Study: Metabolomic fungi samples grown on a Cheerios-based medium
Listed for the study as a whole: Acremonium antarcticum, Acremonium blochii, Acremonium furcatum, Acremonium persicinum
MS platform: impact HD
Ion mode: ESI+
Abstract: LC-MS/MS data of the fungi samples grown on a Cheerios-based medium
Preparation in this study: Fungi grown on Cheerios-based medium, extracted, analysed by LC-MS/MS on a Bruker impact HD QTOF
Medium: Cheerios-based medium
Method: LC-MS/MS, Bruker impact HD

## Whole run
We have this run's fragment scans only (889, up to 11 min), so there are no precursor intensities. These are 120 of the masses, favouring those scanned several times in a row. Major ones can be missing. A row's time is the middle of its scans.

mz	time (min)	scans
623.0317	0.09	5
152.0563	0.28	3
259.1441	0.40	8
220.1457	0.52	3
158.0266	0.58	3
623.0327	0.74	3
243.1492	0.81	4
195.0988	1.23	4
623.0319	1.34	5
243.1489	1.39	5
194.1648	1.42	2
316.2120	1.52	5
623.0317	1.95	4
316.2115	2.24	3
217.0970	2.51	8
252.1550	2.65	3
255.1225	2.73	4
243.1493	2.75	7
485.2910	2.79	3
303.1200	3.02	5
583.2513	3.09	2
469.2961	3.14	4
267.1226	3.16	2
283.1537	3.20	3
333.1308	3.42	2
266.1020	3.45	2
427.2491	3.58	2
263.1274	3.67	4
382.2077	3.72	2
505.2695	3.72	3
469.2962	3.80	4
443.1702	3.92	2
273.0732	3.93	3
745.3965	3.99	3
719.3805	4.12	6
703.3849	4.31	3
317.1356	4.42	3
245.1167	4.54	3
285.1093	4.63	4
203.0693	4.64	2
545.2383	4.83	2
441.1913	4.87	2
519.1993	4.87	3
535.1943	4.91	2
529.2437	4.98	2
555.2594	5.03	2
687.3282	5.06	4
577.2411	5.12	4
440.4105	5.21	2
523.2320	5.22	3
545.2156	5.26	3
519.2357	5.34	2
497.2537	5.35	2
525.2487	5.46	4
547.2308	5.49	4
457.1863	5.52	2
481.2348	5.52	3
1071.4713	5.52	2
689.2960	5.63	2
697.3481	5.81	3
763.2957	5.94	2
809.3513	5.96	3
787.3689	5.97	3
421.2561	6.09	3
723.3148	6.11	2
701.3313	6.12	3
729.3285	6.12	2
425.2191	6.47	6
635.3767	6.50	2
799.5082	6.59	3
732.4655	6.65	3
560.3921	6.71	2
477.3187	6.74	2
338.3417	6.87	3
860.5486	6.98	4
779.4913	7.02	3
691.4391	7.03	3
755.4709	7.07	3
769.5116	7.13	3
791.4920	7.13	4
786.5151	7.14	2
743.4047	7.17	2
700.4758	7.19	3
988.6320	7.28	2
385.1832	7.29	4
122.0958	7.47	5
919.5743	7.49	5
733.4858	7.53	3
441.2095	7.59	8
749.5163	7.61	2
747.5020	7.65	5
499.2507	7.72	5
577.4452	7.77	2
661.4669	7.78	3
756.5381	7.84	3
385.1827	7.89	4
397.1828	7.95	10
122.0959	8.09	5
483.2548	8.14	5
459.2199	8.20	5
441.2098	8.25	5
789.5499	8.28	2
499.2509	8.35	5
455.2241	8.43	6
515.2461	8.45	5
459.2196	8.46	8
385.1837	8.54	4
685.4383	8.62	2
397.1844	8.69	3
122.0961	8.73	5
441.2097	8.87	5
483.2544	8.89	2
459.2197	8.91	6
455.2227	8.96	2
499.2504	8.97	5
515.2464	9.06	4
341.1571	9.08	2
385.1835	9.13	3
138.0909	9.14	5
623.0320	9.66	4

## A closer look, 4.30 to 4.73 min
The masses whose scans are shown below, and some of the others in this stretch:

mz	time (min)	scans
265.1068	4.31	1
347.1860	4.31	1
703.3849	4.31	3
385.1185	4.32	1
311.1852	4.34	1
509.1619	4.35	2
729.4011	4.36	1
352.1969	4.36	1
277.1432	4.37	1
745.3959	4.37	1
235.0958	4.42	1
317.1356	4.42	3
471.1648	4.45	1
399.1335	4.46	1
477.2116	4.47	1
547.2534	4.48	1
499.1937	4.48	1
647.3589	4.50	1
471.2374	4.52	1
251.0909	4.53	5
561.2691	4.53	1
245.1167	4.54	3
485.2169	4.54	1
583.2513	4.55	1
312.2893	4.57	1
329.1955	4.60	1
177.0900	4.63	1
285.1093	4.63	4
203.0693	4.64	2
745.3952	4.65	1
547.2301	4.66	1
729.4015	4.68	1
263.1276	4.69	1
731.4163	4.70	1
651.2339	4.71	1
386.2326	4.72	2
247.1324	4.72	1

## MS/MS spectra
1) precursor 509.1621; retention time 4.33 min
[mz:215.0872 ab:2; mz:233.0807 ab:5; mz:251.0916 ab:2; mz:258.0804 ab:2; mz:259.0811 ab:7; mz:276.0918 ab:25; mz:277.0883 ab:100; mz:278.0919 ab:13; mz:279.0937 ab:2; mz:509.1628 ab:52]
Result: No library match. Formula candidates: C19H29N2O14+, score 0.22.

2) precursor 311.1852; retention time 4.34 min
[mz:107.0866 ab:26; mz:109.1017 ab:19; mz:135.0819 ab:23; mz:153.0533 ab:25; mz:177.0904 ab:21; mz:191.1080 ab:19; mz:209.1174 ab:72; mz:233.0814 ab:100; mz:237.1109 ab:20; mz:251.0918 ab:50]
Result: Best ion formula, uncertain: C17H27O5+.

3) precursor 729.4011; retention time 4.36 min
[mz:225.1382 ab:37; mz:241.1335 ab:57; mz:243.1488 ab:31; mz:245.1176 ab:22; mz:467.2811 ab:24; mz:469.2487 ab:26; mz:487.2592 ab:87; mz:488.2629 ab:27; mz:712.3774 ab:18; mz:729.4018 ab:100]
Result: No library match. Formula candidates: C45H53N4O5+, score 0.57. Top candidate: [M+H]+ of C45H52N4O5. Under C45H53N4O5+: fragment formulas: 467.2811 C30H35N4O+, 245.1176 C15H17O3+, 243.1488 C15H19N2O+, 241.1335 C15H17N2O+, 225.1382 C15H17N2+.

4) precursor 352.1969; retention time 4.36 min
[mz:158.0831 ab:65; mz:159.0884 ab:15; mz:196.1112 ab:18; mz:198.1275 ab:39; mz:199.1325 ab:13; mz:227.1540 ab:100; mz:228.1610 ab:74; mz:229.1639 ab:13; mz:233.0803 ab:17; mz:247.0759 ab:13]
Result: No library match. No formula scored well.

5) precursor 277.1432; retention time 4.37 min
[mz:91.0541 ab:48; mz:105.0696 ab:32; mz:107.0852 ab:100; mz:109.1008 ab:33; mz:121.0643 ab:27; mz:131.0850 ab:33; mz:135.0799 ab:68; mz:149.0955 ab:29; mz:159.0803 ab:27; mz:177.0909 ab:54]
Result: The ion is C16H21O4+. Confidence 1.00.
Assigned peaks:
177.0909: C11H13O2+
159.0803: C11H11O+
149.0955: C10H13O+
135.0799: C9H11O+
131.0850: C10H11+
121.0643: C8H9O+
109.1008: C8H13+
107.0852: C8H11+
105.0696: C8H9+
91.0541: C7H7+

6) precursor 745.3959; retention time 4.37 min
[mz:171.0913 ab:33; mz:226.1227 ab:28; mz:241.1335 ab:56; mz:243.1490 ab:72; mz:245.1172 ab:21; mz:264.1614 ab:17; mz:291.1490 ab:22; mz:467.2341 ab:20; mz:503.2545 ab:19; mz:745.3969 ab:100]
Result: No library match. Formula candidates: C45H53N4O6+, score 0.11. Small ions: 171.0913 C11H11N2+.

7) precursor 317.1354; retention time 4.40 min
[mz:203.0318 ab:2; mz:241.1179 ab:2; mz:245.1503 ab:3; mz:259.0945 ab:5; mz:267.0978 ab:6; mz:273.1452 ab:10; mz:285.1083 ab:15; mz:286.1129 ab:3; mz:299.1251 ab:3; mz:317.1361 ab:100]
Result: Ion C16H22NaO5+, likely [M+Na]+ of C16H22O5; structure open. Confidence 0.95.
Assigned peaks:
317.1361: C16H22NaO5+ (precursor)
299.1251: C16H20NaO4+ (loss of H2O)
285.1083: C15H18NaO4+ (loss of CH4O)
273.1452: C15H22NaO3+ (loss of CO2)
245.1503: C14H22NaO2+ (loss of C2O3)
241.1179: C14H18NaO2+ (loss of C2H4O3)
203.0318: C9H8NaO4+

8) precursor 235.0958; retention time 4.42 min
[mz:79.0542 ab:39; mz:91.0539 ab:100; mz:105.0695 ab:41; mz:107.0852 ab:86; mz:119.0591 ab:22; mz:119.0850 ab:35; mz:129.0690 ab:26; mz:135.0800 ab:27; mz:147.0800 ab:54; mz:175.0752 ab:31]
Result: The ion is C13H15O4+. Confidence 1.00.
Assigned peaks:
175.0752: C11H11O2+ (loss of C2H4O2)
147.0800: C10H11O+ (loss of C3H4O3)
135.0800: C9H11O+
129.0690: C10H9+
119.0850: C9H11+
107.0852: C8H11+
105.0695: C8H9+
91.0539: C7H7+
79.0542: C6H7+

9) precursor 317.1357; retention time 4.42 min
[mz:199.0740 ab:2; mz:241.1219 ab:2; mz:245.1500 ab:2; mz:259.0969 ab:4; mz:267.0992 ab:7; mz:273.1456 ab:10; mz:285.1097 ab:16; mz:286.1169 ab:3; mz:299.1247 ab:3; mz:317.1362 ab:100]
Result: Ion C16H22NaO5+, likely [M+Na]+ of C16H22O5; structure open. Confidence 0.95.
Assigned peaks:
317.1362: C16H22NaO5+ (precursor)
299.1247: C16H20NaO4+ (loss of H2O)
286.1169: C15H19NaO4+•
285.1097: C15H18NaO4+ (loss of CH4O)
273.1456: C15H22NaO3+ (loss of CO2)
245.1500: C14H22NaO2+ (loss of C2O3)
241.1219: C16H17O2+
199.0740: C13H11O2+

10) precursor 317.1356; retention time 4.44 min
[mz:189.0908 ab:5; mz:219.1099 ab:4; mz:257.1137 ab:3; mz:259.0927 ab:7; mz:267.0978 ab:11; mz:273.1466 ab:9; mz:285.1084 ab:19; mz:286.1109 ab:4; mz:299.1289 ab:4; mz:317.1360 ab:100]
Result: Best ion formula, uncertain: C16H22NaO5+. Confidence 0.88.
Assigned peaks:
317.1360: C16H22NaO5+ (precursor)
285.1084: C15H18NaO4+ (loss of CH4O)
273.1466: C15H22NaO3+ (loss of CO2)
259.0927: C13H16NaO4+ (loss of C3H6O)
257.1137: C14H18NaO3+ (loss of C2H4O2)
189.0908: C12H13O2+

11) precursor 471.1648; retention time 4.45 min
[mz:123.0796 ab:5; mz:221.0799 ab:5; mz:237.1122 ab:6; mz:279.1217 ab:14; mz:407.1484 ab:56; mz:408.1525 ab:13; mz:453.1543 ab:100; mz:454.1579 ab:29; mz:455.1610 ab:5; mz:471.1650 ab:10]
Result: Ion C25H27O9+, likely [M+H]+ of C25H26O9; structure open. Confidence 0.81.
Assigned peaks:
471.1650: C25H27O9+ (precursor)
453.1543: C25H25O8+ (loss of H2O)
407.1484: C24H23O6+ (loss of CH2O2 + H2O)
279.1217: C15H19O5+
237.1122: C13H17O4+
221.0799: C12H13O4+
123.0796: C8H11O+

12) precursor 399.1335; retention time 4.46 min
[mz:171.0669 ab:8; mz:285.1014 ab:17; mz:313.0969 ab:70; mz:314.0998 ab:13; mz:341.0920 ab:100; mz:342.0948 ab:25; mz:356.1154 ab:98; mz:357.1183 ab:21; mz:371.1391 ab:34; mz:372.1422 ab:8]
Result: Best ion formula, uncertain: C24H19N2O4+. Confidence 0.86.
Assigned peaks:
371.1391: C23H19N2O3+ (loss of CO)
356.1154: C22H16N2O3+•
341.0920: C21H13N2O3+ (loss of C3H6O)
313.0969: C20H13N2O2+ (loss of C4H6O2)
285.1014: C19H13N2O+

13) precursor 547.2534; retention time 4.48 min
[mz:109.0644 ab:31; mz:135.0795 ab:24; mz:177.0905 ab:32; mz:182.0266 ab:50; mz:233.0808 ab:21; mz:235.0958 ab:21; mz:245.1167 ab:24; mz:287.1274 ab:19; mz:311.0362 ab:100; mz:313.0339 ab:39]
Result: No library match. No formula scored well.

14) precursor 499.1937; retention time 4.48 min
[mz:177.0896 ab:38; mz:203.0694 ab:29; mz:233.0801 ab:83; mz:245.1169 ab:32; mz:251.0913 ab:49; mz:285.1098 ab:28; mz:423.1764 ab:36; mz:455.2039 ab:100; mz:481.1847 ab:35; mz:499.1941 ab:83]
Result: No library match. No formula scored well. Precursor loses CO2 to 455.2039.

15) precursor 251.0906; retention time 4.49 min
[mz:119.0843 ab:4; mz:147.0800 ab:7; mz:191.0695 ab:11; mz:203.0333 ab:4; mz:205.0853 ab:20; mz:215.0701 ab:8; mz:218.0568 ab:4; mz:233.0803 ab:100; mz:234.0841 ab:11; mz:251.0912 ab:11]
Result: The ion is C13H15O5+. Confidence 1.00. Class: Benzopyrans.
Assigned peaks:
251.0912: C13H15O5+ (precursor)
233.0803: C13H13O4+ (loss of H2O)
215.0701: C13H11O3+ (loss of 2 H2O)
205.0853: C12H13O3+ (loss of CH2O2)
203.0333: C11H7O4+
191.0695: C11H11O3+ (loss of C2H4O2)
147.0800: C10H11O+

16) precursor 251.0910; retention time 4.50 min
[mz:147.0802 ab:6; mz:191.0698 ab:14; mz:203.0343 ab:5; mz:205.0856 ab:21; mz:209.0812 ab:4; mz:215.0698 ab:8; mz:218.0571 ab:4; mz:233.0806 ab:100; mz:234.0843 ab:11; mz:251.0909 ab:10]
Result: The ion is C13H15O5+. Confidence 1.00. Class: Benzopyrans.
Assigned peaks:
251.0909: C13H15O5+ (precursor)
233.0806: C13H13O4+ (loss of H2O)
215.0698: C13H11O3+ (loss of 2 H2O)
205.0856: C12H13O3+ (loss of CH2O2)
203.0343: C11H7O4+
191.0698: C11H11O3+ (loss of C2H4O2)
147.0802: C10H11O+

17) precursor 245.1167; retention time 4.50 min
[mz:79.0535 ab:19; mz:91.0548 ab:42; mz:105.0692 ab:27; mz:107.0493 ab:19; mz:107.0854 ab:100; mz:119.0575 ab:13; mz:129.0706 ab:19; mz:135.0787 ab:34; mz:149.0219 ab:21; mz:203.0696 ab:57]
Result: Ion C15H17O3+, likely [M+H]+ of C15H16O3; structure open. Confidence 0.82.
Assigned peaks:
203.0696: C12H11O3+ (loss of C3H6)
149.0219: C8H5O3+ (loss of C7H12)
107.0854: C8H11+
107.0493: C7H7O+
105.0692: C8H9+
91.0548: C7H7+
79.0535: C6H7+

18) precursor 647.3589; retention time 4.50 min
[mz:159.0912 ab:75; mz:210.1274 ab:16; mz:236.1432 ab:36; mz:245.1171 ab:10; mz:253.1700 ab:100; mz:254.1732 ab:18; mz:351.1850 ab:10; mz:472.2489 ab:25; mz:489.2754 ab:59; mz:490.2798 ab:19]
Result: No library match. Formula candidates: C40H47N4O4+, score 0.12. Small ions: 159.0912 C10H11N2+.

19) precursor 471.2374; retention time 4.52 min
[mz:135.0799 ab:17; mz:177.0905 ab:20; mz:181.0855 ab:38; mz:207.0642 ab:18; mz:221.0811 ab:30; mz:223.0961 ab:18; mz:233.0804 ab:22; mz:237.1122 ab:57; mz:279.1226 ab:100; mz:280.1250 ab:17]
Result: Tentatively Stachybonoid D, CC(=O)OC1CC2(C)C(CCC(C)C23Cc2c(O)cc(CO)c(C=O)c2O3)C(C)(C)C1OC(C)=O or a related isomer (C27H36O8, [M+H-H2O]+). This scan alone may not settle the call. Confidence 0.65.
Assigned peaks:
279.1226: C15H19O5+
237.1122: C13H17O4+
233.0804: C13H13O4+
223.0961: C12H15O4+
221.0811: C12H13O4+
207.0642: C11H11O4+
181.0855: C10H13O3+
177.0905: C11H13O2+
135.0799: C9H11O+

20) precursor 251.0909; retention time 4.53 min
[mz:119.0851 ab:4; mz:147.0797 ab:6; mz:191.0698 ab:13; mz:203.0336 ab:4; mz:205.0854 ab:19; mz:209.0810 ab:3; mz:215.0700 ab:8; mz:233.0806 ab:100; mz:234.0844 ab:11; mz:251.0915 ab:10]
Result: The ion is C13H15O5+. Confidence 1.00. Class: Benzopyrans.
Assigned peaks:
251.0915: C13H15O5+ (precursor)
233.0806: C13H13O4+ (loss of H2O)
215.0700: C13H11O3+ (loss of 2 H2O)
205.0854: C12H13O3+ (loss of CH2O2)
203.0336: C11H7O4+
191.0698: C11H11O3+ (loss of C2H4O2)
147.0797: C10H11O+

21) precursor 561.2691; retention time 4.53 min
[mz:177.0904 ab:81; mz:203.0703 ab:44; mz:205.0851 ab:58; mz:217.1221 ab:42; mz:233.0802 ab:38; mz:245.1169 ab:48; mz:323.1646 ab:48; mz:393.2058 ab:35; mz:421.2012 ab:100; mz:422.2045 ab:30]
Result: Best ion formula, uncertain: C30H41O10+. Confidence 0.61.
Structure candidates for C30H40O10 [M+H]+, most likely first:
aspergilloid A, CC(C)C1CCC2=C(C(=O)OC2)C1C=C(CO)C(=O)OCC1(O)CCC(C(C)C)C2C=C(C(=O)O)COC(=O)C21: 0.15
Divirensol G, CC(C)C1CCC2=C(C(=O)OC2)C1C=C(CO)C(=O)OC12CCC(C(C)C)C(C=C(CO)C(=O)O)C1C(=O)OC2: 0.05
CC(C)C1CCC(O)(COC(=O)C2=CC3C(C(C)C)CCC4(CO4)C3C(=O)OC2)C2C(=O)OCC(C(=O)O)=CC12: 0.03
other: 0.77
Assigned peaks:
393.2058: C25H29O4+
323.1646: C21H23O3+
245.1169: C15H17O3+
233.0802: C13H13O4+
217.1221: C14H17O2+
205.0851: C12H13O3+
203.0703: C12H11O3+
177.0904: C11H13O2+

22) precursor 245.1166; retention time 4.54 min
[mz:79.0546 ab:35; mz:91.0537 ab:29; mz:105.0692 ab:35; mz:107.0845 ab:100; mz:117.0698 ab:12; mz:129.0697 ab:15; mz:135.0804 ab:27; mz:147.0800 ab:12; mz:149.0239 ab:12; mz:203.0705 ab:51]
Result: Ion C15H17O3+, likely [M+H]+ of C15H16O3; structure open. Confidence 0.82.
Assigned peaks:
203.0705: C12H11O3+ (loss of C3H6)
149.0239: C8H5O3+ (loss of C7H12)
147.0800: C10H11O+ (loss of C5H6O2)
135.0804: C9H11O+
129.0697: C10H9+
117.0698: C9H9+
107.0845: C8H11+
105.0692: C8H9+
91.0537: C7H7+
79.0546: C6H7+

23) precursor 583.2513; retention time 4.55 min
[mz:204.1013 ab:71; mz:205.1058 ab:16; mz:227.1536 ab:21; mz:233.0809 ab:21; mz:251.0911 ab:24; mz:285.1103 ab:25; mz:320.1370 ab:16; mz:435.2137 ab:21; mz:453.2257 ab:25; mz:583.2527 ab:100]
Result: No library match. No formula scored well.

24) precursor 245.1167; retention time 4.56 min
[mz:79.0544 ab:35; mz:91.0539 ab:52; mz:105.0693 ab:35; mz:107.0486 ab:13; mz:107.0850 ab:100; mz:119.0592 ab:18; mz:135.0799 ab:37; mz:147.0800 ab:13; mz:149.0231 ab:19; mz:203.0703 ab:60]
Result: The ion is C15H17O3+. Confidence 1.00.
Assigned peaks:
203.0703: C12H11O3+ (loss of C3H6)
149.0231: C8H5O3+ (loss of C7H12)
147.0800: C10H11O+ (loss of C5H6O2)
135.0799: C9H11O+
107.0850: C8H11+
107.0486: C7H7O+
105.0693: C8H9+
91.0539: C7H7+
79.0544: C6H7+

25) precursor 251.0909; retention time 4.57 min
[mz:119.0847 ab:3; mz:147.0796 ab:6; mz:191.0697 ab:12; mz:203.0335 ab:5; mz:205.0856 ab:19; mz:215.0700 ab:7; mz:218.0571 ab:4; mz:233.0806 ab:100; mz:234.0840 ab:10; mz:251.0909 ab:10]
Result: The ion is C13H15O5+. Confidence 1.00. Class: Benzopyrans.
Assigned peaks:
251.0909: C13H15O5+ (precursor)
233.0806: C13H13O4+ (loss of H2O)
215.0700: C13H11O3+ (loss of 2 H2O)
205.0856: C12H13O3+ (loss of CH2O2)
203.0335: C11H7O4+
191.0697: C11H11O3+ (loss of C2H4O2)
147.0796: C10H11O+

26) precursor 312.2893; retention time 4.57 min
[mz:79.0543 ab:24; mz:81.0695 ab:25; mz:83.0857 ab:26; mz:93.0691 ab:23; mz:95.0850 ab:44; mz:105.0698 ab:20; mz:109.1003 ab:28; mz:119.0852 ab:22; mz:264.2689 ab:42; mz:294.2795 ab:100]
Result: Tentatively the lipid SPB 19:2;O2 (C19H37NO2, [M+H]+). Confidence 0.68.
Assigned peaks:
294.2795: C19H36NO+ (loss of H2O)
264.2689: C18H34N+ (loss of CH4O2)
119.0852: C9H11+
109.1003: C8H13+
105.0698: C8H9+
95.0850: C7H11+
93.0691: C7H9+
83.0857: C6H11+
81.0695: C6H9+
79.0543: C6H7+

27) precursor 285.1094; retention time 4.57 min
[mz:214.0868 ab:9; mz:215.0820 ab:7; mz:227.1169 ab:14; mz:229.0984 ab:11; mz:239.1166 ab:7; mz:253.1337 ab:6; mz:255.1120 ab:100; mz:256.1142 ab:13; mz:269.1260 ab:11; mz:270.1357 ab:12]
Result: Best ion formula, uncertain: C15H18NaO4+. This scan alone may not settle the call. Some main peaks are unassigned, so the spectrum may be mixed.

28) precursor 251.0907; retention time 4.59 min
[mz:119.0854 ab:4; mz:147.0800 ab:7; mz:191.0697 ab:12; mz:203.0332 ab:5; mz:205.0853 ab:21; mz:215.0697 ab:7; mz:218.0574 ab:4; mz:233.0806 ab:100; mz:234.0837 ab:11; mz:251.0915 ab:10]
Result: The ion is C13H15O5+. Confidence 1.00. Class: Benzopyrans.
Assigned peaks:
251.0915: C13H15O5+ (precursor)
233.0806: C13H13O4+ (loss of H2O)
215.0697: C13H11O3+ (loss of 2 H2O)
205.0853: C12H13O3+ (loss of CH2O2)
203.0332: C11H7O4+
191.0697: C11H11O3+ (loss of C2H4O2)
147.0800: C10H11O+

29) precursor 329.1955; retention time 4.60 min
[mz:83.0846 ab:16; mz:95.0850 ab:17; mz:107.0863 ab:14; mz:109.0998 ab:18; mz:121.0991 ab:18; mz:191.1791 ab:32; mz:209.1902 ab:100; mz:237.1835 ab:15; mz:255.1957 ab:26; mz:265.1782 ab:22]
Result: Tentative: 2-[(1S)-1-carboxyundecyl]-5-oxotetrahydrofuran-2-carboxylic acid (C17H28O6, [M+H]+), CCCCCCCCCCC(C(=O)O)C1(C(=O)O)CCC(=O)O1, or a close isomer. Chain, branch and double-bond positions are not determined.
Assigned peaks:
265.1782: C16H25O3+ (loss of CH2O2 + H2O)
255.1957: C15H27O3+ (loss of C2H2O3)
237.1835: C15H25O2+ (loss of C2H4O4)
209.1902: C14H25O+
191.1791: C14H23+
95.0850: C7H11+
83.0846: C6H11+

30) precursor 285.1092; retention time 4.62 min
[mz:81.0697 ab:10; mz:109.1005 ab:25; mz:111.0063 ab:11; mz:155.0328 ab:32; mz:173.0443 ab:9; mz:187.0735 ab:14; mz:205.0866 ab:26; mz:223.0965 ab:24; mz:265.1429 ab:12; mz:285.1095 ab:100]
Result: Best ion formula, uncertain: C15H18NaO4+. Confidence 0.64.
Assigned peaks:
285.1095: C15H18NaO4+ (precursor)
223.0965: C12H15O4+ (loss of C3H3Na)
187.0735: C10H12NaO2+ (loss of C5H6O2)
155.0328: C7H7O4+
109.1005: C8H13+
81.0697: C6H9+

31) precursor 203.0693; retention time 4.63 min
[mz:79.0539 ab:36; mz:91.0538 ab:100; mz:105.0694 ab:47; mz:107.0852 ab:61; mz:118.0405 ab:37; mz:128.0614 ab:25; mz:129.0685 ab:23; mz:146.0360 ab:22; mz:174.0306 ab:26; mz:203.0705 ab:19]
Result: Best ion formula, uncertain: C12H11O3+. Confidence 0.89.
Assigned peaks:
203.0705: C12H11O3+ (precursor)
174.0306: C10H6O3+•
146.0360: C9H6O2+•
128.0614: C10H8+•
118.0405: C8H6O+•
105.0694: C8H9+ (loss of C4H2O3)
91.0538: C7H7+
79.0539: C6H7+

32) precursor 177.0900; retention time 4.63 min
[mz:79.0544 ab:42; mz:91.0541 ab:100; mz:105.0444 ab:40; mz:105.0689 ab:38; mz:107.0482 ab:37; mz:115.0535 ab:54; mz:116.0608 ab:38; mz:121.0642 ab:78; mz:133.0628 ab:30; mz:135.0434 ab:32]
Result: Best ion formula, uncertain: C11H13O2+. Confidence 0.87.
Assigned peaks:
135.0434: C8H7O2+ (loss of C3H6)
121.0642: C8H9O+ (loss of C3H4O)
116.0608: C9H8+•
115.0535: C9H7+ (loss of C2H6O2)
107.0482: C7H7O+ (loss of C4H6O)
105.0689: C8H9+ (loss of C3H4O2)
91.0541: C7H7+ (loss of C4H6O2)
79.0544: C6H7+ (loss of C5H6O2)

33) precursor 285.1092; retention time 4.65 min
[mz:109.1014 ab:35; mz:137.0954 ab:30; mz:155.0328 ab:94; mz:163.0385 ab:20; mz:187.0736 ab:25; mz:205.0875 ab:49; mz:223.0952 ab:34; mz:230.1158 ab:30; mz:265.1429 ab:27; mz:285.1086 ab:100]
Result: Best ion formula, uncertain: C15H18NaO4+. Confidence 0.61.
Assigned peaks:
285.1086: C15H18NaO4+ (precursor)
223.0952: C12H15O4+ (loss of C3H3Na)
187.0736: C10H12NaO2+ (loss of C5H6O2)
163.0385: C9H7O3+
155.0328: C7H7O4+
137.0954: C9H13O+
109.1014: C8H13+

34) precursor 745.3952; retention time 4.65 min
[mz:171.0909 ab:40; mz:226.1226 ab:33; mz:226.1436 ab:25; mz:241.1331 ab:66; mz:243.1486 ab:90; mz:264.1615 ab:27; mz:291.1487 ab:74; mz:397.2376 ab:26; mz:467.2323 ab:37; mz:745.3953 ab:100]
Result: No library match. Formula candidates: C45H53N4O6+, score 0.11. Small ions: 171.0909 C11H11N2+.

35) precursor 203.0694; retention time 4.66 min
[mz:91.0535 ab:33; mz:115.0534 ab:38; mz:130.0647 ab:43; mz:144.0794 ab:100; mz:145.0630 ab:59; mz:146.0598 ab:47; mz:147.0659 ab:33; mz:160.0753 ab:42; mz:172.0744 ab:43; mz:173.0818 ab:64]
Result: Best ion formula, uncertain: C12H11O3+. This scan alone may not settle the call. Some main peaks are unassigned, so the spectrum may be mixed.

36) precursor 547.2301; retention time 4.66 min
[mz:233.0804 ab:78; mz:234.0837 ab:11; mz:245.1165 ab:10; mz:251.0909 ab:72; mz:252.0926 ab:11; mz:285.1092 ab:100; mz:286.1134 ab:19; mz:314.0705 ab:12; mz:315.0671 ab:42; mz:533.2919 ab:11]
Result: Best ion formula, uncertain: C30H36NaO8+. Confidence 0.80.
Assigned peaks:
285.1092: C15H18NaO4+
251.0909: C13H15O5+
245.1165: C15H17O3+
233.0804: C13H13O4+

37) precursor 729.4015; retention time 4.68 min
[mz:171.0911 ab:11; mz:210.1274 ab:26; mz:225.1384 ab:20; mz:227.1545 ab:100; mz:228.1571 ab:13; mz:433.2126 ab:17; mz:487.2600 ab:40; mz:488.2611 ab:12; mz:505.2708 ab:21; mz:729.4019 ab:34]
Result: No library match. Formula candidates: C33H57N6O12+, score 0.21. Small ions: 171.0911 C11H11N2+.

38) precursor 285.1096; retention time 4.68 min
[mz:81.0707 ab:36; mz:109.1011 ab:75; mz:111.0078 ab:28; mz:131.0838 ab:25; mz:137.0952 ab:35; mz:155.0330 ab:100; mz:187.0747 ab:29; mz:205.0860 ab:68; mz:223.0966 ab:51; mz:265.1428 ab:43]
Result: Best ion formula, uncertain: C15H18NaO4+. Confidence 0.64.
Assigned peaks:
223.0966: C12H15O4+ (loss of C3H3Na)
205.0860: C12H13O3+ (loss of C3H5NaO)
187.0747: C12H11O2+ (loss of C3H7NaO2)
155.0330: C7H7O4+
137.0952: C9H13O+
111.0078: C5H3O3+
109.1011: C8H13+
81.0707: C6H9+

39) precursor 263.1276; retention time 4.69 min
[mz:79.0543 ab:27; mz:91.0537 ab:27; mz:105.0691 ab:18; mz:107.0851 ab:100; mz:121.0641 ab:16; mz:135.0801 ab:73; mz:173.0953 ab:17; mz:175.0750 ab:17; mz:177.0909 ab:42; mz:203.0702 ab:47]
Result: Ion C15H19O4+, likely [M+H]+ of C15H18O4; structure open. Confidence 0.93.
Assigned peaks:
203.0702: C12H11O3+ (loss of C3H8O)
177.0909: C11H13O2+ (loss of C4H6O2)
175.0750: C11H11O2+ (loss of C4H8O2)
173.0953: C12H13O+ (loss of C3H6O3)
135.0801: C9H11O+
121.0641: C8H9O+
107.0851: C8H11+
105.0691: C8H9+
91.0537: C7H7+
79.0543: C6H7+

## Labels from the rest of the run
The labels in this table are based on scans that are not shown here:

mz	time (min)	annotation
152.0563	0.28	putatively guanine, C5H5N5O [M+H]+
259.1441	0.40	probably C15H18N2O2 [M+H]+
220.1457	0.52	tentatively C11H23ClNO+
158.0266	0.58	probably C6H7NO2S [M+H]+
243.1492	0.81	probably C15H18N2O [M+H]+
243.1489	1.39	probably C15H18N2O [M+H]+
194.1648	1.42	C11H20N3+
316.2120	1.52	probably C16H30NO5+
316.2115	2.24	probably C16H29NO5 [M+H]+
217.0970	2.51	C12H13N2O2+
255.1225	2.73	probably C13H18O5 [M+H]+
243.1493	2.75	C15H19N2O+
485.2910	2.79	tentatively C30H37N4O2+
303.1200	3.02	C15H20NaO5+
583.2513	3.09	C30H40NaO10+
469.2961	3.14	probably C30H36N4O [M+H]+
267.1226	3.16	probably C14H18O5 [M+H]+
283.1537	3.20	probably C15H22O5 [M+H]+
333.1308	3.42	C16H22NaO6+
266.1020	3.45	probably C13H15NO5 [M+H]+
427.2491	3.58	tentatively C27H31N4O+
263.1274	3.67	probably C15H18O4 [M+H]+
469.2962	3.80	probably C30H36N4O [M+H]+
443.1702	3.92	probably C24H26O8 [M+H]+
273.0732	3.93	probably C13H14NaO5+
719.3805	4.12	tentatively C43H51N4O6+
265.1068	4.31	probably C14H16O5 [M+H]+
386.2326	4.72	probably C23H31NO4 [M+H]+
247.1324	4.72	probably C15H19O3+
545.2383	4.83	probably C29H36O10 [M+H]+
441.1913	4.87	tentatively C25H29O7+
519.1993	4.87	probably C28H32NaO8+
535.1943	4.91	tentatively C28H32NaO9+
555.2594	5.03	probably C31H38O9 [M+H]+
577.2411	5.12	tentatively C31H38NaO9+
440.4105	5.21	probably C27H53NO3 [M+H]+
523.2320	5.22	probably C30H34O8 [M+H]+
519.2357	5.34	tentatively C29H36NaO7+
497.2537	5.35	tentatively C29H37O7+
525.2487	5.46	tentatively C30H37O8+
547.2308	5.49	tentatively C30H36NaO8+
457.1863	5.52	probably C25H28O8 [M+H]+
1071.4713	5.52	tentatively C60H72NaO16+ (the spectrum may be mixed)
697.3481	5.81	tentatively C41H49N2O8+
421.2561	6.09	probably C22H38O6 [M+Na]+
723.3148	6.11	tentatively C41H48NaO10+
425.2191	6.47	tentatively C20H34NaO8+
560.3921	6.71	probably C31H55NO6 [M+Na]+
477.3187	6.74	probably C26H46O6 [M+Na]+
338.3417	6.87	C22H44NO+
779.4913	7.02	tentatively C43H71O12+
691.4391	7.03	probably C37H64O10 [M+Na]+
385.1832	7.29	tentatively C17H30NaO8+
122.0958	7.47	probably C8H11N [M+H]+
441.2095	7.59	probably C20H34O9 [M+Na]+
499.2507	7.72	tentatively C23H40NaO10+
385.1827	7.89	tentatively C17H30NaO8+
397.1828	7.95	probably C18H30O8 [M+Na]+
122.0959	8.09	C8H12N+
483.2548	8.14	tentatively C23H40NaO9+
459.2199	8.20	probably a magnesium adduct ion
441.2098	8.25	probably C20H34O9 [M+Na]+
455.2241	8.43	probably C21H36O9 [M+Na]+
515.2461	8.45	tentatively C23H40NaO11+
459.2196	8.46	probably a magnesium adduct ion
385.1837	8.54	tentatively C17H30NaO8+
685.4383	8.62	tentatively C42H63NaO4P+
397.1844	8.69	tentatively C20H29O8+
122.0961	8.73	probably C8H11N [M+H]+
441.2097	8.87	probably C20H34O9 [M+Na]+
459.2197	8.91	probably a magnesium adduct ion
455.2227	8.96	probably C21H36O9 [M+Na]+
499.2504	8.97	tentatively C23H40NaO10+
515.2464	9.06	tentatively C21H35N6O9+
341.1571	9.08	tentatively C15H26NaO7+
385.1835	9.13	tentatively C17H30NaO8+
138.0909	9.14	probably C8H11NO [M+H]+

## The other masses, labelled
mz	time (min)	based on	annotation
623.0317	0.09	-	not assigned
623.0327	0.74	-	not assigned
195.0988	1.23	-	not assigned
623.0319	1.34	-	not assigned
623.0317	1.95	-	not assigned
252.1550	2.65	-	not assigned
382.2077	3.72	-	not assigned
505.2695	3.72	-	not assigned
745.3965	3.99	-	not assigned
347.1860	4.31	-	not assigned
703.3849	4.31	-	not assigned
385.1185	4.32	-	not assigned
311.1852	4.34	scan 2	tentatively C17H27O5+
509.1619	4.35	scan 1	not assigned
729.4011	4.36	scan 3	not assigned
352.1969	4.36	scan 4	not assigned
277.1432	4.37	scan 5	C16H21O4+
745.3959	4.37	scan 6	not assigned
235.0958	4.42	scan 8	C13H15O4+
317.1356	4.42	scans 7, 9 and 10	probably C16H22O5 [M+Na]+
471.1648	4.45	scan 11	probably C25H26O9 [M+H]+
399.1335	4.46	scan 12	tentatively C24H19N2O4+
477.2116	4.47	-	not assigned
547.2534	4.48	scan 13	not assigned
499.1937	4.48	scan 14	not assigned
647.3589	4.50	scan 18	not assigned
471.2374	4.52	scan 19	tentatively Stachybonoid D or an isomer, C27H36O8 [M+H-H2O]+
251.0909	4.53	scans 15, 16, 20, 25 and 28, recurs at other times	C13H15O5+ (perhaps background, or a peak's tail)
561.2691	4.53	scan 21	tentatively C30H41O10+
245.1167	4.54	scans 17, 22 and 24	probably C15H16O3 [M+H]+
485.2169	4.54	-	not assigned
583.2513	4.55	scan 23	not assigned
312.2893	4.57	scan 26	tentatively SPB 19:2;O2, C19H37NO2 [M+H]+
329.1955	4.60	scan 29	tentatively 2-[(1S)-1-carboxyundecyl]-5-oxotetrahydrofuran-2-carboxylic acid or an isomer, C17H28O6 [M+H]+
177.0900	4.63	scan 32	tentatively C11H13O2+
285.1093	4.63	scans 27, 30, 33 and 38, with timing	probably [M+Na]+ of the molecule that gives 263.1276 (C15H18O4)
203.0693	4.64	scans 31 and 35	tentatively C12H11O3+
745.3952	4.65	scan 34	not assigned
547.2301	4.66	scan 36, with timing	probably [2M+Na]+ of the molecule that gives 263.1276 (C15H18O4)
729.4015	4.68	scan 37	not assigned
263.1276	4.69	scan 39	probably C15H18O4 [M+H]+
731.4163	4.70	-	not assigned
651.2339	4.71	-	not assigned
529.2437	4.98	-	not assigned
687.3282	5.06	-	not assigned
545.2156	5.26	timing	probably [M+Na]+ of the molecule that gives 523.2320 (C30H34O8)
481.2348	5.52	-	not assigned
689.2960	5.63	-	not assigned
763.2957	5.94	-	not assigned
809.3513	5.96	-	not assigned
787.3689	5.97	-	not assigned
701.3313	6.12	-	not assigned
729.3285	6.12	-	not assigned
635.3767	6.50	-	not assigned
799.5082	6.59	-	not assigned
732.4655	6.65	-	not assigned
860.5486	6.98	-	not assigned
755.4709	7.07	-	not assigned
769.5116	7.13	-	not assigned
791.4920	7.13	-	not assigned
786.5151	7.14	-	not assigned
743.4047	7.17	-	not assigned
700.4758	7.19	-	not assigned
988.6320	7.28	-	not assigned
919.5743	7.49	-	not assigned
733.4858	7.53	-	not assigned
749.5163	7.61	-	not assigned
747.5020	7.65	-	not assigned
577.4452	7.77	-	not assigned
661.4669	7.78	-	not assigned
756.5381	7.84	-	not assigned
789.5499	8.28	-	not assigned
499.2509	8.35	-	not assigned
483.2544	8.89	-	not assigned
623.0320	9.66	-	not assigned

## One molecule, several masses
- At 4.69 min, 3 masses probably come from one molecule, C15H18O4: 263.1276 [M+H]+, 285.1093 [M+Na]+ and 547.2301 [2M+Na]+.
- At 5.22 min, 2 masses probably come from one molecule, C30H34O8: 523.2320 [M+H]+ and 545.2156 [M+Na]+.